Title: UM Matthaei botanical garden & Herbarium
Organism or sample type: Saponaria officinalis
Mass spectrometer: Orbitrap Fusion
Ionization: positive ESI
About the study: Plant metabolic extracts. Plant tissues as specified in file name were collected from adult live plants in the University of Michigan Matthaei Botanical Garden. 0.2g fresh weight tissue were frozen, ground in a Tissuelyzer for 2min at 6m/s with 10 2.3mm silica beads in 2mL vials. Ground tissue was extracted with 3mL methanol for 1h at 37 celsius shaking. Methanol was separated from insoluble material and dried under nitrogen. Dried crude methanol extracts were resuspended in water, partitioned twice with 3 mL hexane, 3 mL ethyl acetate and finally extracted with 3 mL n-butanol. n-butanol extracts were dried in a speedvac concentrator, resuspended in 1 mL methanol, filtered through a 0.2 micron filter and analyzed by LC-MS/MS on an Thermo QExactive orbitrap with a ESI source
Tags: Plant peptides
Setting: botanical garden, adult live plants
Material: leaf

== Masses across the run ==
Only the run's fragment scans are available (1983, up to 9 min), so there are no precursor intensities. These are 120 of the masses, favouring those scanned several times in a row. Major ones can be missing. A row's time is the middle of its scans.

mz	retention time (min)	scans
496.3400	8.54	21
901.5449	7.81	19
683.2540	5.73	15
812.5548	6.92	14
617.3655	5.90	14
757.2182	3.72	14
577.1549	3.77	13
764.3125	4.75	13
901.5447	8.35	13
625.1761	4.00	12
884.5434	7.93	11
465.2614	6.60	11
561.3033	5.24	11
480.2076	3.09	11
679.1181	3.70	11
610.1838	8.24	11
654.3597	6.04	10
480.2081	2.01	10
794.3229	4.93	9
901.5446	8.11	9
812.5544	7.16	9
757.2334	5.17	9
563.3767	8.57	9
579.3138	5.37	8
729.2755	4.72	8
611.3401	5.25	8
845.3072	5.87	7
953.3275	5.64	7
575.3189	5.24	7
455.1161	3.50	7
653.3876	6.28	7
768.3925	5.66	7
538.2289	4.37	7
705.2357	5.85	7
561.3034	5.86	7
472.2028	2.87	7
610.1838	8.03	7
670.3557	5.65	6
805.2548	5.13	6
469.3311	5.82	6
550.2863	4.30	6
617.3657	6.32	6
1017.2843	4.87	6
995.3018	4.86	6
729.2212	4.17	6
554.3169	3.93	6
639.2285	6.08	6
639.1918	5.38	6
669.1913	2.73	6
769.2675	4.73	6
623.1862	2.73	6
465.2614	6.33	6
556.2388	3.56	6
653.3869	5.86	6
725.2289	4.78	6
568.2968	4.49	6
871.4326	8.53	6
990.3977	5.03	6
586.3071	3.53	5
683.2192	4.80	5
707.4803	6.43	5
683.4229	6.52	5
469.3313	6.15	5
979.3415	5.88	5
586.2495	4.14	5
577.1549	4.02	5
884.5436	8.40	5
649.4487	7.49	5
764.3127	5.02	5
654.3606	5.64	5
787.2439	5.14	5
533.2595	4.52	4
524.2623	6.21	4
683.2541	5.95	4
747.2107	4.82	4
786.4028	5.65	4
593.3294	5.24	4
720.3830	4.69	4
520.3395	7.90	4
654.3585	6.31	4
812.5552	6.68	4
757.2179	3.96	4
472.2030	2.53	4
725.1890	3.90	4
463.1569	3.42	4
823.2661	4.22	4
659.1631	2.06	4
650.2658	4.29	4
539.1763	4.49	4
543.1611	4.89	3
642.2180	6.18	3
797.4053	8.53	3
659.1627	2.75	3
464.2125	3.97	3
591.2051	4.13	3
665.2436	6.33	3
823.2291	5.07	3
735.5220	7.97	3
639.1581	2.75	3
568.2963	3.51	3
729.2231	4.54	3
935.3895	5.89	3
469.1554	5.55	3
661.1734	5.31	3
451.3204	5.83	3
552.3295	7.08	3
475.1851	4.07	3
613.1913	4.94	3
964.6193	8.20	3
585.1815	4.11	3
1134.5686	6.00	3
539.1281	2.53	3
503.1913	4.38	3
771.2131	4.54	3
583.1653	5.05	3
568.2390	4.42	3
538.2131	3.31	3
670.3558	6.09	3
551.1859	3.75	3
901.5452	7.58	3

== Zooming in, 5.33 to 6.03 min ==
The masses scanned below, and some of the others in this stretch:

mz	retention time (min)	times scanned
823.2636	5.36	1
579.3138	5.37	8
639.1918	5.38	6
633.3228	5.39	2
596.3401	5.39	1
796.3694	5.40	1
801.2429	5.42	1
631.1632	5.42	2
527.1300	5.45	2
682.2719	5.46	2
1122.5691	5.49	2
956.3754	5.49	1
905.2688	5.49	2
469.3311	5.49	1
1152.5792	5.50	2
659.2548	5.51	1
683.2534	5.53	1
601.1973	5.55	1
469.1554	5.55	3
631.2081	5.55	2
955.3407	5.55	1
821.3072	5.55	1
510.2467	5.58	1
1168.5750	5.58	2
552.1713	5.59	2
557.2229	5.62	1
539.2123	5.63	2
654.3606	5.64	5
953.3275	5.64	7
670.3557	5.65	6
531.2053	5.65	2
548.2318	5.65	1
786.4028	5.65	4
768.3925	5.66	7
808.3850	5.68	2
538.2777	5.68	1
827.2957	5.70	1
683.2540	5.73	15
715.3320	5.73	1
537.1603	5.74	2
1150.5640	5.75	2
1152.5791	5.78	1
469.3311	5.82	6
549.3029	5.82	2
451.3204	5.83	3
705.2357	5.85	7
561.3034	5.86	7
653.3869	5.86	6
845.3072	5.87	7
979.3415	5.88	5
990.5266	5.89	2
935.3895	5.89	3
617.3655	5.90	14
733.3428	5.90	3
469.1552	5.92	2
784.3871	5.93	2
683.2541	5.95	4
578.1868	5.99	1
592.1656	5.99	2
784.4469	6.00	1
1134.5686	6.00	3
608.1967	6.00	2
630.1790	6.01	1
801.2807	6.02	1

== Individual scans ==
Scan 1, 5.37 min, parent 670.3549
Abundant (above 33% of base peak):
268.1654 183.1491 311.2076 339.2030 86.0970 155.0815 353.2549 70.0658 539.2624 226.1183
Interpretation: Fragments: 311.2076 C15H27N4O3+, 268.1654 C13H22N3O3+, 183.1491 C10H19N2O+. C33H48N7O8+; most likely C33H47N7O8 as [M+H]+. No structure assigned. (p = 0.96)

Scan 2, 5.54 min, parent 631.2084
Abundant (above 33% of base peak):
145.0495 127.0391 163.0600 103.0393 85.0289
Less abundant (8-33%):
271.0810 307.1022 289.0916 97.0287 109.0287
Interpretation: Fragments: 163.0600 C6H11O5+, 145.0495 C6H9O4+, 103.0393 C4H7O3+. Ion formula C24H39O19+; adduct and structure open. (p = 0.99)

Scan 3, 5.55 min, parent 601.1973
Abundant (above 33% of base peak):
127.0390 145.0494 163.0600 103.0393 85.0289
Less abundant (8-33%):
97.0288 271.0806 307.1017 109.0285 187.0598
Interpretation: Fragments: 163.0600 C6H11O5+, 145.0494 C6H9O4+, 103.0393 C4H7O3+. Ion formula C23H37O18+; adduct and structure open. (p = 0.93)

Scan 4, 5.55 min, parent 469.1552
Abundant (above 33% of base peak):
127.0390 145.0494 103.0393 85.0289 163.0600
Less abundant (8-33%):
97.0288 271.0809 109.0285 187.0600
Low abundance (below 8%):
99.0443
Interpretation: Assigned product ions: 145.0494 C6H9O4+, 103.0393 C4H7O3+. Ion formula C18H29O14+; adduct and structure open. (p = 0.98)

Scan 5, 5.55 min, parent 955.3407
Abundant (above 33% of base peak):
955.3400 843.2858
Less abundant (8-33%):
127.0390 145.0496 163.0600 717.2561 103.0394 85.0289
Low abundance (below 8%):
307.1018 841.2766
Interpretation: Tentative composition C48H52KN8O11+. Another ion of the same compound would help confirm this. (p = 0.63)

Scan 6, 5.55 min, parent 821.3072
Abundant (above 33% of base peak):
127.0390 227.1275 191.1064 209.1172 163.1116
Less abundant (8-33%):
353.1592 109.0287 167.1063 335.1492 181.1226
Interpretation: By mass alone: 163.1116 C11H15O+, 109.0287 C6H5O2+. Formula: undetermined. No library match.

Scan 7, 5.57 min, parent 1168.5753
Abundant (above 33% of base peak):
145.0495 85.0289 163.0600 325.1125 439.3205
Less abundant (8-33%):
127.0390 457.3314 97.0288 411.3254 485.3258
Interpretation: Fragment formulas: 439.3205 C29H43O3+, 163.0600 C6H11O5+, 145.0495 C6H9O4+, 85.0289 C4H5O2+. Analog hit: Saponarioside G | CC1(C)CCC2(C(=O)OC3OC(COC4OC(CO)C(O)C(O)C4O)C(O)C(OC4OC(CO)C(O)C(O)C4O)C3O)C(O)CC3(C)C(=CCC4C5(C)CCC(OC6OCC(O)C(O)C6O)C(C)(C(=O)O)C5CCC43C)C2C1 | [M+NH4]+ | delta +30.0106 | +CH2O. That gives C54H86O26 ([M+NH4]+). The scaffold is a hypothesis.

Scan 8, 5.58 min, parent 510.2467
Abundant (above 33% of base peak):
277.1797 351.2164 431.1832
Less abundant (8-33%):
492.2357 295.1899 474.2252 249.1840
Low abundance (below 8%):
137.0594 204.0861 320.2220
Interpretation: Losses from the precursor: H2O to 492.2357, 2 H2O to 474.2252. Formula: undetermined. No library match.

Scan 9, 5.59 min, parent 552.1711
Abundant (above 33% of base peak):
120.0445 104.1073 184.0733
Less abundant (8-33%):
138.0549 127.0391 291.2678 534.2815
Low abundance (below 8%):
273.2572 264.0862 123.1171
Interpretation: Peaks explained: 264.0862 C13H14NO5+, 123.1171 C9H15+. The ion is best explained as C25H30NO13+.

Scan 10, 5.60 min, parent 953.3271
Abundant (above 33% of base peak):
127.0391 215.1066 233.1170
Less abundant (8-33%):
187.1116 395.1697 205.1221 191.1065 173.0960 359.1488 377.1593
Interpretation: Formula: undetermined. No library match.

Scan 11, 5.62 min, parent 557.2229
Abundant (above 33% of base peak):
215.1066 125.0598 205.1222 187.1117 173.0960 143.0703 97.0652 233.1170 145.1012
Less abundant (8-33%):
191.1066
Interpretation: Fragments: 215.1066 C14H15O2+, 205.1222 C13H17O2+, 187.1117 C13H15O+, 173.0960 C12H13O+, 143.0703 C7H11O3+, 125.0598 C7H9O2+. Ion formula C26H37O13+; adduct and structure open. (p = 0.95)

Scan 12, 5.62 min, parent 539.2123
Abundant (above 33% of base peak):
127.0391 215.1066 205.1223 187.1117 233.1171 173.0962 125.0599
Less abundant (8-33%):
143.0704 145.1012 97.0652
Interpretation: Ion formula C26H35O12+; adduct and structure open. (p = 0.99)

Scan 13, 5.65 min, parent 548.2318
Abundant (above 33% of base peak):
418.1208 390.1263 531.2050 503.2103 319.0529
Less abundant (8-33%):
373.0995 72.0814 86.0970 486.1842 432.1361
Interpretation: Losses from the precursor: NH3 to 531.2050, CH3NO to 503.2103. By mass alone: 86.0970 C5H12N+. Formula: undetermined. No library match.

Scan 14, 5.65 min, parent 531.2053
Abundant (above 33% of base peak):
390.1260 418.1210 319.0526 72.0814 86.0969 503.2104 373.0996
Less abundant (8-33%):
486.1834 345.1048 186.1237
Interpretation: Losses from the precursor: CO to 503.2104, CH3NO to 486.1834. By mass alone: 86.0969 C5H12N+. Formula: undetermined. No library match.

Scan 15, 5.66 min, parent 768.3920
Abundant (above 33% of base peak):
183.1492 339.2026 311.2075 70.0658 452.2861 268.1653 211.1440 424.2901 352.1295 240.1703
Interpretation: Formula: undetermined. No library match.

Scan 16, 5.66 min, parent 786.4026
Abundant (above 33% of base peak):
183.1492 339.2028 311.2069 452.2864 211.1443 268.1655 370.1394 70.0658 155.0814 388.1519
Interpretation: By mass alone: 155.0814 C7H11N2O2+. Formula: undetermined. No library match.

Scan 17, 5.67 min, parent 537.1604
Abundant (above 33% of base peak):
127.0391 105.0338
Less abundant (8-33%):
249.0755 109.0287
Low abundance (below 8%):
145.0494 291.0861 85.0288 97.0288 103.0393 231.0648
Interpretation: Fragment formulas: 291.0861 C15H15O6+, 249.0755 C13H13O5+, 145.0494 C6H9O4+, 109.0287 C6H5O2+, 105.0338 C7H5O+, 85.0288 C4H5O2+. Ion formula C25H29O13+; adduct and structure open. (p = 0.95)

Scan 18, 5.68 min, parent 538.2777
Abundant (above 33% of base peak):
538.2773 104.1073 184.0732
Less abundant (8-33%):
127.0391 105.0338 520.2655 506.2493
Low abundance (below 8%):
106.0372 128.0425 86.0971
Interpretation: By mass alone: 104.1073 C5H14NO+. Formula: undetermined. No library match.

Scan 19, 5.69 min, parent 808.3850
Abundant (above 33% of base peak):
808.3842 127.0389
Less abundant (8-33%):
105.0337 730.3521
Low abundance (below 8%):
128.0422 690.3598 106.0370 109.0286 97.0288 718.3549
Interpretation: By mass alone: 109.0286 C6H5O2+, 97.0288 C5H5O2+. Formula: undetermined. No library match.

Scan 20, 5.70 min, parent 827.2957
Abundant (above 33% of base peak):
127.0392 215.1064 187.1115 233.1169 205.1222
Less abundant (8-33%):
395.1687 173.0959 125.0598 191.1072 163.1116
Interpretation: Tentative composition C38H51O20+. Another ion of the same compound would help confirm this. (p = 0.73)

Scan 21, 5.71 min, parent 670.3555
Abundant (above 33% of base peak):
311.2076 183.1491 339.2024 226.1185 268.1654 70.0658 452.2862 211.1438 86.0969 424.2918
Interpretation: Fragment formulas: 452.2862 C22H38N5O5+, 268.1654 C13H22N3O3+, 226.1185 C10H16N3O3+, 211.1438 C11H19N2O2+, 183.1491 C10H19N2O+, 70.0658 C4H8N+. C33H48N7O8+; most likely C33H47N7O8 as [M+H]+. No structure assigned. (p = 0.99) Likely class: Carboxylic acids and derivatives.

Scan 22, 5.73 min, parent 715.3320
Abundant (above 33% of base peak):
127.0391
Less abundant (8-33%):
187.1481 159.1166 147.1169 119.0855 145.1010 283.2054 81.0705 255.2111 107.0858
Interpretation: Tentative formulas, best first: C38H51O13+ 0.60. The first would be C38H50O13 as [M+H]+. Under C38H51O13+: fragment formulas: 283.2054 C20H27O+, 187.1481 C14H19+, 159.1166 C12H15+, 147.1169 C11H15+, 145.1010 C11H13+, 119.0855 C9H11+. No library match.

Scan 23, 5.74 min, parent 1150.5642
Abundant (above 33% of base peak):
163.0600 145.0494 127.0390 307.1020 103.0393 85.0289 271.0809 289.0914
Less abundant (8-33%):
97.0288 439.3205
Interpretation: Assigned product ions: 307.1020 C12H19O9+, 163.0600 C6H11O5+, 145.0494 C6H9O4+. [M+NH4]+ of C54H84O25; a weak lead is CC1(C)CCC2(C(=O)OC3OC(COC4OC(COC(=O)CC(C)(O)CC(=O)O)C(O)C(O)C4O)C(O)C(OC4OC(CO)C(O)C(O)C4O)C3O)C(O)CC3(C)C(=CCC4C5(C)CCC(O)C(C)(C(=O)O)C5CCC43C)C2C1 or something close to it. (p = 0.50)

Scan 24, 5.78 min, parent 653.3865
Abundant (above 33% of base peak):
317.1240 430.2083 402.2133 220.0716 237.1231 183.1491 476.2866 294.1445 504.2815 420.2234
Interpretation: Tentative composition C31H53N6O9+. (p = 0.53)

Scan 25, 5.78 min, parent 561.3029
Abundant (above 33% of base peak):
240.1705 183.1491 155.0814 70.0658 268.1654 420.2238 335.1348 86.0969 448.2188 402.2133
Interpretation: Peaks explained: 240.1705 C12H22N3O2+, 183.1491 C10H19N2O+. C27H41N6O7+; most likely C27H40N6O7 as [M+H]+. No structure assigned. (p = 0.99)

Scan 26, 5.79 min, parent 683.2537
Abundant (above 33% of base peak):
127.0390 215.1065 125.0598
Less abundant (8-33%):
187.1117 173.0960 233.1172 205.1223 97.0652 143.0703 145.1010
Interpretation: Assigned ions: 215.1065 C14H15O2+, 125.0598 C7H9O2+. Tentative composition C32H43O16+. (p = 0.81)

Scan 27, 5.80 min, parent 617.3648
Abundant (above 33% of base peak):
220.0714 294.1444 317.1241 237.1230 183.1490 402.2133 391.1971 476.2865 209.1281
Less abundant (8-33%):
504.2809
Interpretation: C31H49N6O7+; most likely C31H48N6O7 as [M+H]+. No structure assigned. (p = 0.88)

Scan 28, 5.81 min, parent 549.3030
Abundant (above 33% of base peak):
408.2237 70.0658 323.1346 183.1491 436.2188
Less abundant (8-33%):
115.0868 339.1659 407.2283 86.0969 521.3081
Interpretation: By mass alone: 115.0868 C5H11N2O+, 86.0969 C5H12N+. Formula: undetermined. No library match.

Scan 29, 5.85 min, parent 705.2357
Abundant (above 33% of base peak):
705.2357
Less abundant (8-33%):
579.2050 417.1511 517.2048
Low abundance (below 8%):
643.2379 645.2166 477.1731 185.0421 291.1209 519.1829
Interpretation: Peaks explained: 643.2379 C31H40NaO13+, 579.2050 C26H36NaO13+, 517.2048 C25H34NaO10+, 477.1731 C22H30NaO10+, 417.1511 C20H26NaO8+, 185.0421 C6H10NaO5+. C32H42NaO16+; most likely C32H42O16 as [M+Na]+. No structure assigned. (p = 0.93)

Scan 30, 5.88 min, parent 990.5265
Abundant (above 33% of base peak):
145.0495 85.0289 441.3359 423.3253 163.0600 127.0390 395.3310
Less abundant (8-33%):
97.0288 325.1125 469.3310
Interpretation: Assigned product ions: 145.0495 C6H9O4+, 85.0289 C4H5O2+. [M+NH4]+ of C48H76O20; a weak lead is CC1(C)CCC2(C(=O)OC3OC(COC4OC(CO)C(O)C(O)C4O)C(O)C(O)C3O)CCC3(C)C(=CCC4C5(C)CCC(OC6OC(CO)C(O)C(O)C6O)C(C)(C(=O)O)C5CCC43C)C2C1 or something close to it. (p = 0.52).
Chance of each structure for C48H76O20 [M+NH4]+:
CC1(C)CCC2(C(=O)OC3OC(COC4OC(CO)C(O)C(O)C4O)C(O)C(O)C3O)CCC3(C)C(=CCC4C5(C)CCC(OC6OC(CO)C(O)C(O)C6O)C(C)(C(=O)O)C5CCC43C)C2C1 (0.09)
CC1(C)CCC2(C(=O)OC3OC(COC4OC(CO)C(O)C(O)C4O)C(O)C(OC4OC(CO)C(O)C(O)C4O)C3O)CCC3(C)C(=CCC4C5(C)CCC(O)C(C)(C(=O)O)C5CCC43C)C2C1 (0.08)
not listed (0.83)

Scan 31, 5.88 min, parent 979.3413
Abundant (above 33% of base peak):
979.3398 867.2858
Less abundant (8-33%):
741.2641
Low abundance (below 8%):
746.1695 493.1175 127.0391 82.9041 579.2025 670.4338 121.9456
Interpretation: Formula: undetermined. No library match.

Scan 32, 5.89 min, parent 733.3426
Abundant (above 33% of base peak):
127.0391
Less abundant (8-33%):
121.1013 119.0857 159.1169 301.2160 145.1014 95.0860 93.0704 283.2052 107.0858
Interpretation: Assigned product ions: 301.2160 C20H29O2+, 159.1169 C12H15+, 145.1014 C11H13+, 121.1013 C9H13+, 119.0857 C9H11+, 95.0860 C7H11+. Tentative composition C38H53O14+. (p = 0.76)

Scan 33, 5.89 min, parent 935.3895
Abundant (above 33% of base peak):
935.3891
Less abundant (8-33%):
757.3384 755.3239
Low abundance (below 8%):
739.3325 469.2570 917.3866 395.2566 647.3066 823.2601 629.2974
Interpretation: Tentative composition C44H64NaO20+. Another ion of the same compound would help confirm this. (p = 0.57)

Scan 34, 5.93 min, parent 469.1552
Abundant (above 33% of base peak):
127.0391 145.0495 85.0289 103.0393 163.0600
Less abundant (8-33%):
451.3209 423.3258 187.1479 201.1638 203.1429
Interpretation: Assigned product ions: 145.0495 C6H9O4+, 85.0289 C4H5O2+. Ion formula C18H29O14+; adduct and structure open. (p = 0.94)

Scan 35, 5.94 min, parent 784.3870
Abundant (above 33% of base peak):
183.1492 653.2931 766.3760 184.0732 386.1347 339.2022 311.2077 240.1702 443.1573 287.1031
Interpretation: Losses from the precursor: H2O to 766.3760. Formula: undetermined. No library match.

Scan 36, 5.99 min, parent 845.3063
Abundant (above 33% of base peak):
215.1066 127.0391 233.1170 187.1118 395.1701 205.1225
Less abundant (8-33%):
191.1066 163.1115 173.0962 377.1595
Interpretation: Assigned product ions: 233.1170 C14H17O3+, 215.1066 C14H15O2+, 187.1118 C13H15O+. Tentative composition C38H53O21+. (p = 0.78)

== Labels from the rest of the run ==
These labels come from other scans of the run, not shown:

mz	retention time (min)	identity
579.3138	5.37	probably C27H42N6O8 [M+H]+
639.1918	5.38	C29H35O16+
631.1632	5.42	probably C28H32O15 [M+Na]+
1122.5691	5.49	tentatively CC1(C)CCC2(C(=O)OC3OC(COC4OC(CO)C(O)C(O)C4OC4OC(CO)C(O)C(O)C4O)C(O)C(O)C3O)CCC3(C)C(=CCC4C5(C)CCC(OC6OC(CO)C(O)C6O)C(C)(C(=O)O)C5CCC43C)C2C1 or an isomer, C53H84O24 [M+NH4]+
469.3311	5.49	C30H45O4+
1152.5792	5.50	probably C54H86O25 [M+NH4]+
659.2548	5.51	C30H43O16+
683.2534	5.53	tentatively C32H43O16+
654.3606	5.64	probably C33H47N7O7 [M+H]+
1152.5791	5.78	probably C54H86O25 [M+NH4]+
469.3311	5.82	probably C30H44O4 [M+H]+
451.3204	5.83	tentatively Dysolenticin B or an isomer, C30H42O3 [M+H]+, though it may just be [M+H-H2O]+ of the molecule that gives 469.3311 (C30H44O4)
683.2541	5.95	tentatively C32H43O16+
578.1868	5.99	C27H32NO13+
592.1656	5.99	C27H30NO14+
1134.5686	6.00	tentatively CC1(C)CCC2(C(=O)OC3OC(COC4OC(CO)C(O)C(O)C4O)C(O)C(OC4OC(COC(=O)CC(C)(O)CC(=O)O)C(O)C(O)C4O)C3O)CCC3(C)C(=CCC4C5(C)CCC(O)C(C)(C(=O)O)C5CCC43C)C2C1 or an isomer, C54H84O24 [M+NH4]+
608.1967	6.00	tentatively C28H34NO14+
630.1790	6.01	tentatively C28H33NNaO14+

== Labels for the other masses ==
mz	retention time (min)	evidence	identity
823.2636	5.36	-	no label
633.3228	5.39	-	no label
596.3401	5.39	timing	probably [M+NH4]+ of the molecule that gives 579.3138 (C27H42N6O8)
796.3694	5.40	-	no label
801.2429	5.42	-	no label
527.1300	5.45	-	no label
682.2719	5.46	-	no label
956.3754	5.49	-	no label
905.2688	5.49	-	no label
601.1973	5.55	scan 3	C23H37O18+
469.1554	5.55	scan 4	C18H29O14+
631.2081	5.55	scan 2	C24H39O19+
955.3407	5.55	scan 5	tentatively C48H52KN8O11+
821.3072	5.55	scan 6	no label
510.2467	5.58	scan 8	no label
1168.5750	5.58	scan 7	probably C54H86O26 [M+NH4]+
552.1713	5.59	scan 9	C25H30NO13+
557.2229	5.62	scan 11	C26H37O13+
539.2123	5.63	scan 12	C26H35O12+
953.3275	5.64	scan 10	no label
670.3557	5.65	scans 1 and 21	probably C33H47N7O8 [M+H]+
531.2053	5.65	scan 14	no label
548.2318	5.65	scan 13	no label
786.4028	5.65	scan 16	no label
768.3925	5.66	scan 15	no label
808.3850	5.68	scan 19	no label
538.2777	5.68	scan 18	no label
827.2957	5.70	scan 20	tentatively C38H51O20+
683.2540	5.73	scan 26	tentatively C32H43O16+
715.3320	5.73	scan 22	no label
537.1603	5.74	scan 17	C25H29O13+
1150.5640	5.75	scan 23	tentatively CC1(C)CCC2(C(=O)OC3OC(COC4OC(COC(=O)CC(C)(O)CC(=O)O)C(O)C(O)C4O)C(O)C(OC4OC(CO)C(O)C(O)C4O)C3O)C(O)CC3(C)C(=CCC4C5(C)CCC(O)C(C)(C(=O)O)C5CCC43C)C2C1 or an isomer, C54H84O25 [M+NH4]+
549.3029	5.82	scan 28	no label
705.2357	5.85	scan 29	probably C32H42O16 [M+Na]+
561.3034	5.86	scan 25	probably C27H40N6O7 [M+H]+
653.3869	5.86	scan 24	tentatively C31H53N6O9+
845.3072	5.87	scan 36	tentatively C38H53O21+
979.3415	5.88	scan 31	no label
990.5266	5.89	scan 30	tentatively CC1(C)CCC2(C(=O)OC3OC(COC4OC(CO)C(O)C(O)C4O)C(O)C(O)C3O)CCC3(C)C(=CCC4C5(C)CCC(OC6OC(CO)C(O)C(O)C6O)C(C)(C(=O)O)C5CCC43C)C2C1 or an isomer, C48H76O20 [M+NH4]+
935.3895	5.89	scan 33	tentatively C44H64NaO20+
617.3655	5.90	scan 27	probably C31H48N6O7 [M+H]+
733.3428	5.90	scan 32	tentatively C38H53O14+
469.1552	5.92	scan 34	C18H29O14+
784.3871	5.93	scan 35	no label
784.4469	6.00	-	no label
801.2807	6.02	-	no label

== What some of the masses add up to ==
- At 5.37 min, 2 masses probably come from one molecule, C27H42N6O8: 579.3138 [M+H]+ and 596.3401 [M+NH4]+.